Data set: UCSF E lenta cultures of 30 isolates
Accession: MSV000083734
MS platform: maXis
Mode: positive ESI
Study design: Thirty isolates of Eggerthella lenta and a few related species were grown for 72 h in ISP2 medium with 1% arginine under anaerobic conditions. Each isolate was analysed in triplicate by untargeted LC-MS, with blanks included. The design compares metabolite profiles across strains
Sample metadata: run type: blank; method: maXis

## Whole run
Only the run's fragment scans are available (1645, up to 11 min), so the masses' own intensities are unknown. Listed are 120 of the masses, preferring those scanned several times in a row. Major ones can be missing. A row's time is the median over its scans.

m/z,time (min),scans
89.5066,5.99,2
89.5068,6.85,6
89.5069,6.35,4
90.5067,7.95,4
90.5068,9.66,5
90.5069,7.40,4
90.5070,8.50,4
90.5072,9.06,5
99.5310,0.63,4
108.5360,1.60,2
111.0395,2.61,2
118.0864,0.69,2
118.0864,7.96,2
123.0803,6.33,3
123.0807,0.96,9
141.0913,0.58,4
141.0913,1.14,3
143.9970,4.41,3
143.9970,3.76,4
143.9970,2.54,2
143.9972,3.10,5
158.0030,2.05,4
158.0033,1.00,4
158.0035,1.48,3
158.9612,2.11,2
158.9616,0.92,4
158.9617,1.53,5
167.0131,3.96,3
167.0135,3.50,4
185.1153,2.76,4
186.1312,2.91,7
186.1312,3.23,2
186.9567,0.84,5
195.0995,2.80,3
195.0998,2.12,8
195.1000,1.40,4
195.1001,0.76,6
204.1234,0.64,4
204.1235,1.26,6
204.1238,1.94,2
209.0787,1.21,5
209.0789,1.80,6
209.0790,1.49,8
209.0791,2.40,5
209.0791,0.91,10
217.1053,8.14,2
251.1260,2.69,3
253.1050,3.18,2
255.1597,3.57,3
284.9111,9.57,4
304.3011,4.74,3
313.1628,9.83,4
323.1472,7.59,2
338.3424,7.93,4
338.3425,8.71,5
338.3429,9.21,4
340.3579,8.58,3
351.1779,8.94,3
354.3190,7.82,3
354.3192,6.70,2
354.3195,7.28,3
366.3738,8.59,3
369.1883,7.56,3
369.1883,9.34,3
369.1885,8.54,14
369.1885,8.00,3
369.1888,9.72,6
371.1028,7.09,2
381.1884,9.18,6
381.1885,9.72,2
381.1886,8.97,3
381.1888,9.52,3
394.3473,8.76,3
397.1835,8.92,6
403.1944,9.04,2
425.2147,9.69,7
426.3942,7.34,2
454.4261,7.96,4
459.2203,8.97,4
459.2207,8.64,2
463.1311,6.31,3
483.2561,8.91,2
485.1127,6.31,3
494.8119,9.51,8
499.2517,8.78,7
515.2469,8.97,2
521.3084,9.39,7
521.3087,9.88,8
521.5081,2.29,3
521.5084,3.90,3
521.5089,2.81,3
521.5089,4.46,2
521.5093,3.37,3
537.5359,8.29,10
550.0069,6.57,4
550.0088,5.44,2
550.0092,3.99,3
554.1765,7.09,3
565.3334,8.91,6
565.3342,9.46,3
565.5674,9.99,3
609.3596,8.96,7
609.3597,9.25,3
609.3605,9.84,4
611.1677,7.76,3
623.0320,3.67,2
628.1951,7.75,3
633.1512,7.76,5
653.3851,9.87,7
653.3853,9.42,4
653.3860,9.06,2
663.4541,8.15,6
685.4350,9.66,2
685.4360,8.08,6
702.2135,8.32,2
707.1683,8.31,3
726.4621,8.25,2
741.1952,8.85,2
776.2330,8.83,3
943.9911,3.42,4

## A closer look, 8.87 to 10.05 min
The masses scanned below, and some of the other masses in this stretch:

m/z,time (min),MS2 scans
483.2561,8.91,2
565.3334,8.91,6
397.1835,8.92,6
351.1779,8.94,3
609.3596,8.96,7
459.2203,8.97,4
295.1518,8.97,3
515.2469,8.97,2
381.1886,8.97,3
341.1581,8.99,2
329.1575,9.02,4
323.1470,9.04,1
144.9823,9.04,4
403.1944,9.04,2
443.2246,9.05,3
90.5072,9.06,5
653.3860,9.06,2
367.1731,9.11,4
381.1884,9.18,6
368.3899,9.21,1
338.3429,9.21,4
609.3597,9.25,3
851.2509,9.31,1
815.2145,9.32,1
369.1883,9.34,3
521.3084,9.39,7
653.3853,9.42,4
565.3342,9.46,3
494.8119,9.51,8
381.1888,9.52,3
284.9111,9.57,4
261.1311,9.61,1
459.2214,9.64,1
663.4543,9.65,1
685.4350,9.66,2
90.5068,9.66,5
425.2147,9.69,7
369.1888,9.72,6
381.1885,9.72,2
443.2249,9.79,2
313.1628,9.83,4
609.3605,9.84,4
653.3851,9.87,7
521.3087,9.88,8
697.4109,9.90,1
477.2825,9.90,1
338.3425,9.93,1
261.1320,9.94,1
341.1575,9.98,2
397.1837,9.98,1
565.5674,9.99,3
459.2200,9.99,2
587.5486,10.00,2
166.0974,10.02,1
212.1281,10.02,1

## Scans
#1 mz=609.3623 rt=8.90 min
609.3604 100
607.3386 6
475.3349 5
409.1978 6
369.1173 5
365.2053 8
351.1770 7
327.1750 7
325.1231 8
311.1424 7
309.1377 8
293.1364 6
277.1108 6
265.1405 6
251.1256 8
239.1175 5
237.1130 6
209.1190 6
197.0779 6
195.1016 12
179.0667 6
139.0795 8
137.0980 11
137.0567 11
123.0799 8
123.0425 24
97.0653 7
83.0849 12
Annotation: Fragments with one fitting formula: 97.0653 C6H9O+, 83.0849 C6H11+.

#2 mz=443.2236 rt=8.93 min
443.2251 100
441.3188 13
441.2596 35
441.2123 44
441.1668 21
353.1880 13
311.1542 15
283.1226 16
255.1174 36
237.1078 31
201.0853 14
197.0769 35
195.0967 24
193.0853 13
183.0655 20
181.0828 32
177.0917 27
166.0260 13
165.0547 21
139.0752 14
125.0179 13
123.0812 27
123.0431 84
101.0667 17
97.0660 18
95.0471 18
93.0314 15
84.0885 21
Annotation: Fragments with one fitting formula: 123.0812 C8H11O+.

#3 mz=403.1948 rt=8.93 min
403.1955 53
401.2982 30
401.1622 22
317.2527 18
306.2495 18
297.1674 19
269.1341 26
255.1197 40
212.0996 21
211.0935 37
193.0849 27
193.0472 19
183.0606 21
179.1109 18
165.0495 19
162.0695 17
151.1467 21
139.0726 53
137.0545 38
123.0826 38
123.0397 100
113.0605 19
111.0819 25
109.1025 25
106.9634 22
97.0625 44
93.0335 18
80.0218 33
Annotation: Fragments with one fitting formula: 113.0605 C6H9O2+.

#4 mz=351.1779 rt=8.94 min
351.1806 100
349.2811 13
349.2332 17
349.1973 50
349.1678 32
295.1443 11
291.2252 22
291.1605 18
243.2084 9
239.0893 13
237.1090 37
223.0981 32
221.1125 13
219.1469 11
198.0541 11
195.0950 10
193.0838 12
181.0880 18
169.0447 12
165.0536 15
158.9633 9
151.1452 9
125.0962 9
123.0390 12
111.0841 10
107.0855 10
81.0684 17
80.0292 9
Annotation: Best ion formula, uncertain: C17H28NaO6+. The call may need more than this one scan.

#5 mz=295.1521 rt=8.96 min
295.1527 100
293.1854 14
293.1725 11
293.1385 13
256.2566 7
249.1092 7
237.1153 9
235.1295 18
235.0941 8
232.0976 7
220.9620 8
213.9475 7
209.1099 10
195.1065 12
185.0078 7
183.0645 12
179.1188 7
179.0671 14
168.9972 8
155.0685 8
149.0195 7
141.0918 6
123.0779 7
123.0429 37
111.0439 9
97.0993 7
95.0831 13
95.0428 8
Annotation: Precursor loses C2H6O to 249.1092, C2H4O2 to 235.1295. Fragments with one fitting formula: 141.0918 C8H13O2+.

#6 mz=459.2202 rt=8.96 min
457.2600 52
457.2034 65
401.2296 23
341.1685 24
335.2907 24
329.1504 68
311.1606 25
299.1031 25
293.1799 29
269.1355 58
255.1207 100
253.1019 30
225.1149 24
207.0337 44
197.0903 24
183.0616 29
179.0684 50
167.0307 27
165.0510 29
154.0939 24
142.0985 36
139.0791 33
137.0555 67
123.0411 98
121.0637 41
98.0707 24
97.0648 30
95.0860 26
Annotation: Fragments with one fitting formula: 98.0707 C4H8N3+, 95.0860 C7H11+.

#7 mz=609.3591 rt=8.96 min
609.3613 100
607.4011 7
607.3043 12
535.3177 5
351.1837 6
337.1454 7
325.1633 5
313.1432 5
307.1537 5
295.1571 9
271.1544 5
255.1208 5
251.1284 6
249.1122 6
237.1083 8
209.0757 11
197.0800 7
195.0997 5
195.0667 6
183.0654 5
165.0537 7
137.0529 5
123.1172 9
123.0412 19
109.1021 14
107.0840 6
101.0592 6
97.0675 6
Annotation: Fragments with one fitting formula: 123.1172 C9H15+, 109.1021 C8H13+.

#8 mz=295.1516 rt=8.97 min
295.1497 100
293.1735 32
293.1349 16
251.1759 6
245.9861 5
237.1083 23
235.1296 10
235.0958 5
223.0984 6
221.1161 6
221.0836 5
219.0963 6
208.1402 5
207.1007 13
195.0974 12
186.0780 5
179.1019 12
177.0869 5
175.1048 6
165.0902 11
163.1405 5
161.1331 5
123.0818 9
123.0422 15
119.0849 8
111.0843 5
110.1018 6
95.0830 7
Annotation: Precursor loses C2H4O2 to 235.1296.

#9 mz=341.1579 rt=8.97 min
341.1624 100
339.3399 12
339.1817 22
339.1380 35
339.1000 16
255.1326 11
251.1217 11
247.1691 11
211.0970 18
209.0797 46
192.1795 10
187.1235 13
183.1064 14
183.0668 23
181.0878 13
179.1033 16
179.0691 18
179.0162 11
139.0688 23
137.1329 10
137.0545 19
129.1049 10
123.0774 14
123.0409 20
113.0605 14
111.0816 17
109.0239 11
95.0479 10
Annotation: Precursor loses C6H10O5 to 179.1033. Fragments with one fitting formula: 137.1329 C10H17+, 113.0605 C6H9O2+, 111.0816 C7H11O+.

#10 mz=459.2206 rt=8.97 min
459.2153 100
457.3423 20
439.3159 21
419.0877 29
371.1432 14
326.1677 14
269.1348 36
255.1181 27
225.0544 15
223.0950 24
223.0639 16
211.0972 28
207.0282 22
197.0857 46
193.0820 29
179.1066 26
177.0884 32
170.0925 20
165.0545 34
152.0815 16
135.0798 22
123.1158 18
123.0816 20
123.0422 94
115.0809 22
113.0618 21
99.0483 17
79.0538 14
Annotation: Fragments with one fitting formula: 152.0815 C7H10N3O+, 123.0816 C8H11O+, 79.0538 C6H7+.

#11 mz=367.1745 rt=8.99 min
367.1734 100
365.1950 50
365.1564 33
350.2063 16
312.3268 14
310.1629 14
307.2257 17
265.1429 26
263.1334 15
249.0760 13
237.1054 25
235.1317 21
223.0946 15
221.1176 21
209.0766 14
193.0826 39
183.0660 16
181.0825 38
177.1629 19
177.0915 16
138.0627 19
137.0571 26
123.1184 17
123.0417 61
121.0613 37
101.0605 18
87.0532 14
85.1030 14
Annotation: Best ion formula, uncertain: C17H28NaO7+. The call may need more than this one scan.

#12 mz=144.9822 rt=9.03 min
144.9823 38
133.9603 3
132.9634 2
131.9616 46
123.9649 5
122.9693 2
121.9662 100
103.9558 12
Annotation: Likely inorganic or metal-containing ion.

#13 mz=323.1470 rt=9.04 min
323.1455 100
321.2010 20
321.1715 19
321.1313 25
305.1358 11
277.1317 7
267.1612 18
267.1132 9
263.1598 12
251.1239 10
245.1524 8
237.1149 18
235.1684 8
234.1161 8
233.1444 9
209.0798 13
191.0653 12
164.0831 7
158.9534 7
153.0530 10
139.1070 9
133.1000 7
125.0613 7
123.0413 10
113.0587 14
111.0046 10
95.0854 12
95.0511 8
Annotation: Precursor loses H2O to 305.1358. Fragments with one fitting formula: 95.0854 C7H11+.

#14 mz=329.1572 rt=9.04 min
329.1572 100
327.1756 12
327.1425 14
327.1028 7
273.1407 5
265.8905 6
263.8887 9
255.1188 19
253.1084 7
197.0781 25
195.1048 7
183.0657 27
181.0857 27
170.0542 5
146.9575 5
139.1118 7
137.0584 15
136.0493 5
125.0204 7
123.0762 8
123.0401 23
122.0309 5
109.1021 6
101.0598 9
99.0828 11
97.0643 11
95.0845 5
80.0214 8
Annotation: Best ion formula, uncertain: C14H26NaO7+. This ion alone may not settle the call.

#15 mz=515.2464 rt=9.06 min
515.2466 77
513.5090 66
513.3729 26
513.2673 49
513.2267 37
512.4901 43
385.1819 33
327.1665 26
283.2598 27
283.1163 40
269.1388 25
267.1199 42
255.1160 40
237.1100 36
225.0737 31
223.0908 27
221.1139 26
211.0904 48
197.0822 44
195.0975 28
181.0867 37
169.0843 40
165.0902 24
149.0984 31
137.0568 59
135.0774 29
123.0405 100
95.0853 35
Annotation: Best ion formula, uncertain: C21H35N6O9+. The call may need more than this one scan.
Assigned peaks: 95.0853 C7H11+ | 135.0774 C4H11N2O3+ | 165.0902 C8H11N3O+• | 181.0867 C10H13O3+ | 195.0975 C6H15N2O5+ | 225.0737 C7H9N6O3+ | 283.1163 C10H15N6O4+ | 283.2598 C14H31N6+ | 385.1819 C15H25N6O6+ | 515.2466 precursor

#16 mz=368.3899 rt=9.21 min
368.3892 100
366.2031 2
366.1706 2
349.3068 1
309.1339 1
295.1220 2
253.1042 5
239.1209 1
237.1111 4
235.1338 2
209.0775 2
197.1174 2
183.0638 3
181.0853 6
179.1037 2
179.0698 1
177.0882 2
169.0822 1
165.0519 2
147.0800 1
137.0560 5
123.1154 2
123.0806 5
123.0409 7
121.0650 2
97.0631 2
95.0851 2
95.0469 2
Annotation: Fragments with one fitting formula: 95.0851 C7H11+.

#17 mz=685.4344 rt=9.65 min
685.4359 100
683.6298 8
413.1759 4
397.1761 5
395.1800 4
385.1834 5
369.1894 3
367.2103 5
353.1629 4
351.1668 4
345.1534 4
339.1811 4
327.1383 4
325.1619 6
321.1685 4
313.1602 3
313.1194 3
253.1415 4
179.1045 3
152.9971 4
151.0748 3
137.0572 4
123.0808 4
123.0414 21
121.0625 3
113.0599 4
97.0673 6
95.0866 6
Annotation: The ion is C42H63NaO4P+. This ion alone may not settle the call.

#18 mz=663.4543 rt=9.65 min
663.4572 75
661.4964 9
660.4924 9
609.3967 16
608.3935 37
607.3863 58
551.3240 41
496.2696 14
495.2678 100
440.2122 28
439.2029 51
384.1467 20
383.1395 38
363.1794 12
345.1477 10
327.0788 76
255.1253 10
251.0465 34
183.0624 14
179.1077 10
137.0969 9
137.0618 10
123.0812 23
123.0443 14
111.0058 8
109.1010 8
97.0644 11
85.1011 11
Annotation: [M+H]+ of C42H63O4P; a weak lead is Tris(2,4-di-tert-butylphenyl)phosphate, CC(C)(C)c1ccc(OP(=O)(Oc2ccc(C(C)(C)C)cc2C(C)(C)C)Oc2ccc(C(C)(C)C)cc2C(C)(C)C)c(C(C)(C)C)c1 or something close to it. Class: Organic phosphoric acids and derivatives.
Assigned peaks: 85.1011 C6H13+ | 97.0644 C6H9O+ | 109.1010 C8H13+ | 123.0812 C8H11O+ | 137.0969 C9H13O+ | 251.0465 C12H12O4P+ | 327.0788 C18H16O4P+ | 383.1395 C22H24O4P+ | 439.2029 C26H32O4P+ | 440.2122 C26H33O4P+• | 495.2678 C30H40O4P+ | 663.4572 precursor
Ranked candidates for C42H63O4P [M+H]+: 0.40 Tris(2,4-di-tert-butylphenyl)phosphate, CC(C)(C)c1ccc(OP(=O)(Oc2ccc(C(C)(C)C)cc2C(C)(C)C)Oc2ccc(C(C)(C)C)cc2C(C)(C)C)c(C(C)(C)C)c1 | 0.04 CC(C)(C)c1cc(OP(=O)(Oc2ccc(C(C)(C)C)cc2C(C)(C)C)Oc2ccc(C(C)(C)C)cc2C(C)(C)C)cc(C(C)(C)C)c1 | 0.04 tris(2,6-ditert-butylphenyl) phosphate, CC(C)(C)c1cccc(C(C)(C)C)c1OP(=O)(Oc1c(C(C)(C)C)cccc1C(C)(C)C)Oc1c(C(C)(C)C)cccc1C(C)(C)C | 0.52 not listed

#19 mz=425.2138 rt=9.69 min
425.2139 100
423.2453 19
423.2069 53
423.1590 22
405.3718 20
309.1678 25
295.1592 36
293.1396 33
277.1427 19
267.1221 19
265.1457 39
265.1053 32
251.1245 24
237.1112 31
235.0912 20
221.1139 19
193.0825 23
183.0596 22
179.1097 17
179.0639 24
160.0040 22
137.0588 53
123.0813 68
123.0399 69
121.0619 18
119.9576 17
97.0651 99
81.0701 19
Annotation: Fragments with one fitting formula: 123.0813 C8H11O+, 81.0701 C6H9+.

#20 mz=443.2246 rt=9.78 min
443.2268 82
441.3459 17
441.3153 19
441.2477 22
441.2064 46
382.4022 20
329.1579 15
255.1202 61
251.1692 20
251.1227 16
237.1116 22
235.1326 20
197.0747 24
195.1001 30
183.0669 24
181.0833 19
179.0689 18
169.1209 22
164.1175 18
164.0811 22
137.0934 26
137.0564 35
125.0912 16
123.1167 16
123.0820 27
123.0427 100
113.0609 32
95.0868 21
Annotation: Fragments with one fitting formula: 123.1167 C9H15+, 113.0609 C6H9O2+.

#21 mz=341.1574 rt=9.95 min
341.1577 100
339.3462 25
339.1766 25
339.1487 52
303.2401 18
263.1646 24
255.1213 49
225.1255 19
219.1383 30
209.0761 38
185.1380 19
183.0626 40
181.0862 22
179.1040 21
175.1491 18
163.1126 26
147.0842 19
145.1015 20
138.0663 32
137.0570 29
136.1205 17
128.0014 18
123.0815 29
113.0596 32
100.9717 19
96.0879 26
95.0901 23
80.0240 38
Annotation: Best ion formula, uncertain: C15H26NaO7+. The call may need more than this one scan.
Assigned peaks: 113.0596 C6H9O2+ | 123.0815 C8H11O+ | 137.0570 C6H10NaO2+ | 145.1015 C11H13+ | 163.1126 C11H15O+ | 175.1491 C13H19+ | 179.1040 C9H16NaO2+ | 181.0862 C10H13O3+ | 183.0626 C7H12NaO4+ | 219.1383 C14H19O2+ | 255.1213 C11H20NaO5+ (loss of C4H6O2) | 341.1577 precursor

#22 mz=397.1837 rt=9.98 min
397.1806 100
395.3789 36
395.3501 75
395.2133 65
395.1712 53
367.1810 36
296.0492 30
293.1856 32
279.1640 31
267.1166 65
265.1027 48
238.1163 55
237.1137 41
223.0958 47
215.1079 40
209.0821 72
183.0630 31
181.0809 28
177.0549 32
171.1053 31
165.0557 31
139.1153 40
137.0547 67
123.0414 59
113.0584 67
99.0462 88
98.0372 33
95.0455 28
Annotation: No confident match or formula.

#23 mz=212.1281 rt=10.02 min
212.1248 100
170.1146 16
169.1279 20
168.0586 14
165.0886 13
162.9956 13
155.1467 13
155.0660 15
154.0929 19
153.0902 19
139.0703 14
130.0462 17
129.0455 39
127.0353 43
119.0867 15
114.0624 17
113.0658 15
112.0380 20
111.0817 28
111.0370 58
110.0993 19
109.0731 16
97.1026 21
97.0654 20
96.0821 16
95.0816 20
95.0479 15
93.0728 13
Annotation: Fragments with one fitting formula: 119.0867 C9H11+, 111.0817 C7H11O+, 97.0654 C6H9O+.

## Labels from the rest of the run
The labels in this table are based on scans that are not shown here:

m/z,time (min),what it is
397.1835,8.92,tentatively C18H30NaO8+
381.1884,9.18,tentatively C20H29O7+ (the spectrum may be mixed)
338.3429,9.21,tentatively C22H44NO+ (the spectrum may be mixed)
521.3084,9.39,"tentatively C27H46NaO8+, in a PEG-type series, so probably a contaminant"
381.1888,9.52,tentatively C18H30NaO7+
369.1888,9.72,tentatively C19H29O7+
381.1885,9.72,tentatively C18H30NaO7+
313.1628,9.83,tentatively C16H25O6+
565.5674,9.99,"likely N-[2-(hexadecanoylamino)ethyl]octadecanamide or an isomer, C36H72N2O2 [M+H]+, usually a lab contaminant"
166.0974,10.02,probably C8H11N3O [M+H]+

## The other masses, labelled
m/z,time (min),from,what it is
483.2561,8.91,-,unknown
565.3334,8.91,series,"likely an ethoxylated polymer, one of a series 44.026 Da apart in neutral mass"
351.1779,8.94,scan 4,tentatively C17H28NaO6+
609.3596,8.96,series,"likely an ethoxylated polymer, one of a series 44.026 Da apart in neutral mass"
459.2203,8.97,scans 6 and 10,unknown
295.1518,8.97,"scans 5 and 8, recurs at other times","unknown (perhaps background, or a peak's tail)"
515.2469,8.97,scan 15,tentatively C21H35N6O9+
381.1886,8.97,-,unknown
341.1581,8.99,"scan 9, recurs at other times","unknown (perhaps background, or a peak's tail)"
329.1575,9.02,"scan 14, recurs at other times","tentatively C14H26NaO7+ (perhaps background, or a peak's tail)"
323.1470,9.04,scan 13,unknown
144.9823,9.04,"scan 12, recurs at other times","probably an inorganic or metal-containing ion (perhaps background, or a peak's tail)"
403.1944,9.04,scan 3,unknown
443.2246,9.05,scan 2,unknown
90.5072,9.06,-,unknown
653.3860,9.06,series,"likely an ethoxylated polymer, one of a series 44.026 Da apart in neutral mass"
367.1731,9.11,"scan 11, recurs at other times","tentatively C17H28NaO7+ (perhaps background, or a peak's tail)"
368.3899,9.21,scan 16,unknown
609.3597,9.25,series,"likely an ethoxylated polymer, one of a series 44.026 Da apart in neutral mass"
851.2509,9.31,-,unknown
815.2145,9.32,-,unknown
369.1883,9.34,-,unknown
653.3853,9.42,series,"likely an ethoxylated polymer, one of a series 44.026 Da apart in neutral mass"
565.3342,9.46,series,"likely an ethoxylated polymer, one of a series 44.026 Da apart in neutral mass"
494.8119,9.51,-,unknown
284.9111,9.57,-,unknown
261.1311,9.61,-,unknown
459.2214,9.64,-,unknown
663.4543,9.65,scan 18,"tentatively Tris(2,4-di-tert-butylphenyl)phosphate or an isomer, C42H63O4P [M+H]+, usually a lab contaminant"
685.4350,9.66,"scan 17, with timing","probably [M+Na]+ of the molecule that gives 663.4543 (tentatively Tris(2,4-di-tert-butylphenyl)phosphate or an isomer), usually a lab contaminant"
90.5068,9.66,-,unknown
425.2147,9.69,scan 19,unknown
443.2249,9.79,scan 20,unknown
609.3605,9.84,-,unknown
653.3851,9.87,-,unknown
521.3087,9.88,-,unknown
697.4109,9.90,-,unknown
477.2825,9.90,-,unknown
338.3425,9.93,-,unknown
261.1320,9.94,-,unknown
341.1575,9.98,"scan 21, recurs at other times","tentatively C15H26NaO7+ (perhaps background, or a peak's tail)"
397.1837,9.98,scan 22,unknown
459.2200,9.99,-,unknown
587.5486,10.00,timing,"probably [M+Na]+ of the molecule that gives 565.5674 (likely N-[2-(hexadecanoylamino)ethyl]octadecanamide or an isomer), usually a lab contaminant"
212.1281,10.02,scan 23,unknown

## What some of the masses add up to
- At 9.65 min, 2 masses probably come from one molecule, tentatively Tris(2,4-di-tert-butylphenyl)phosphate or an isomer (C42H63O4P), usually a lab contaminant: 663.4543 [M+H]+ and 685.4350 [M+Na]+.
- At 9.99 min, 2 masses probably come from one molecule, likely N-[2-(hexadecanoylamino)ethyl]octadecanamide or an isomer (C36H72N2O2), usually a lab contaminant: 565.5674 [M+H]+ and 587.5486 [M+Na]+.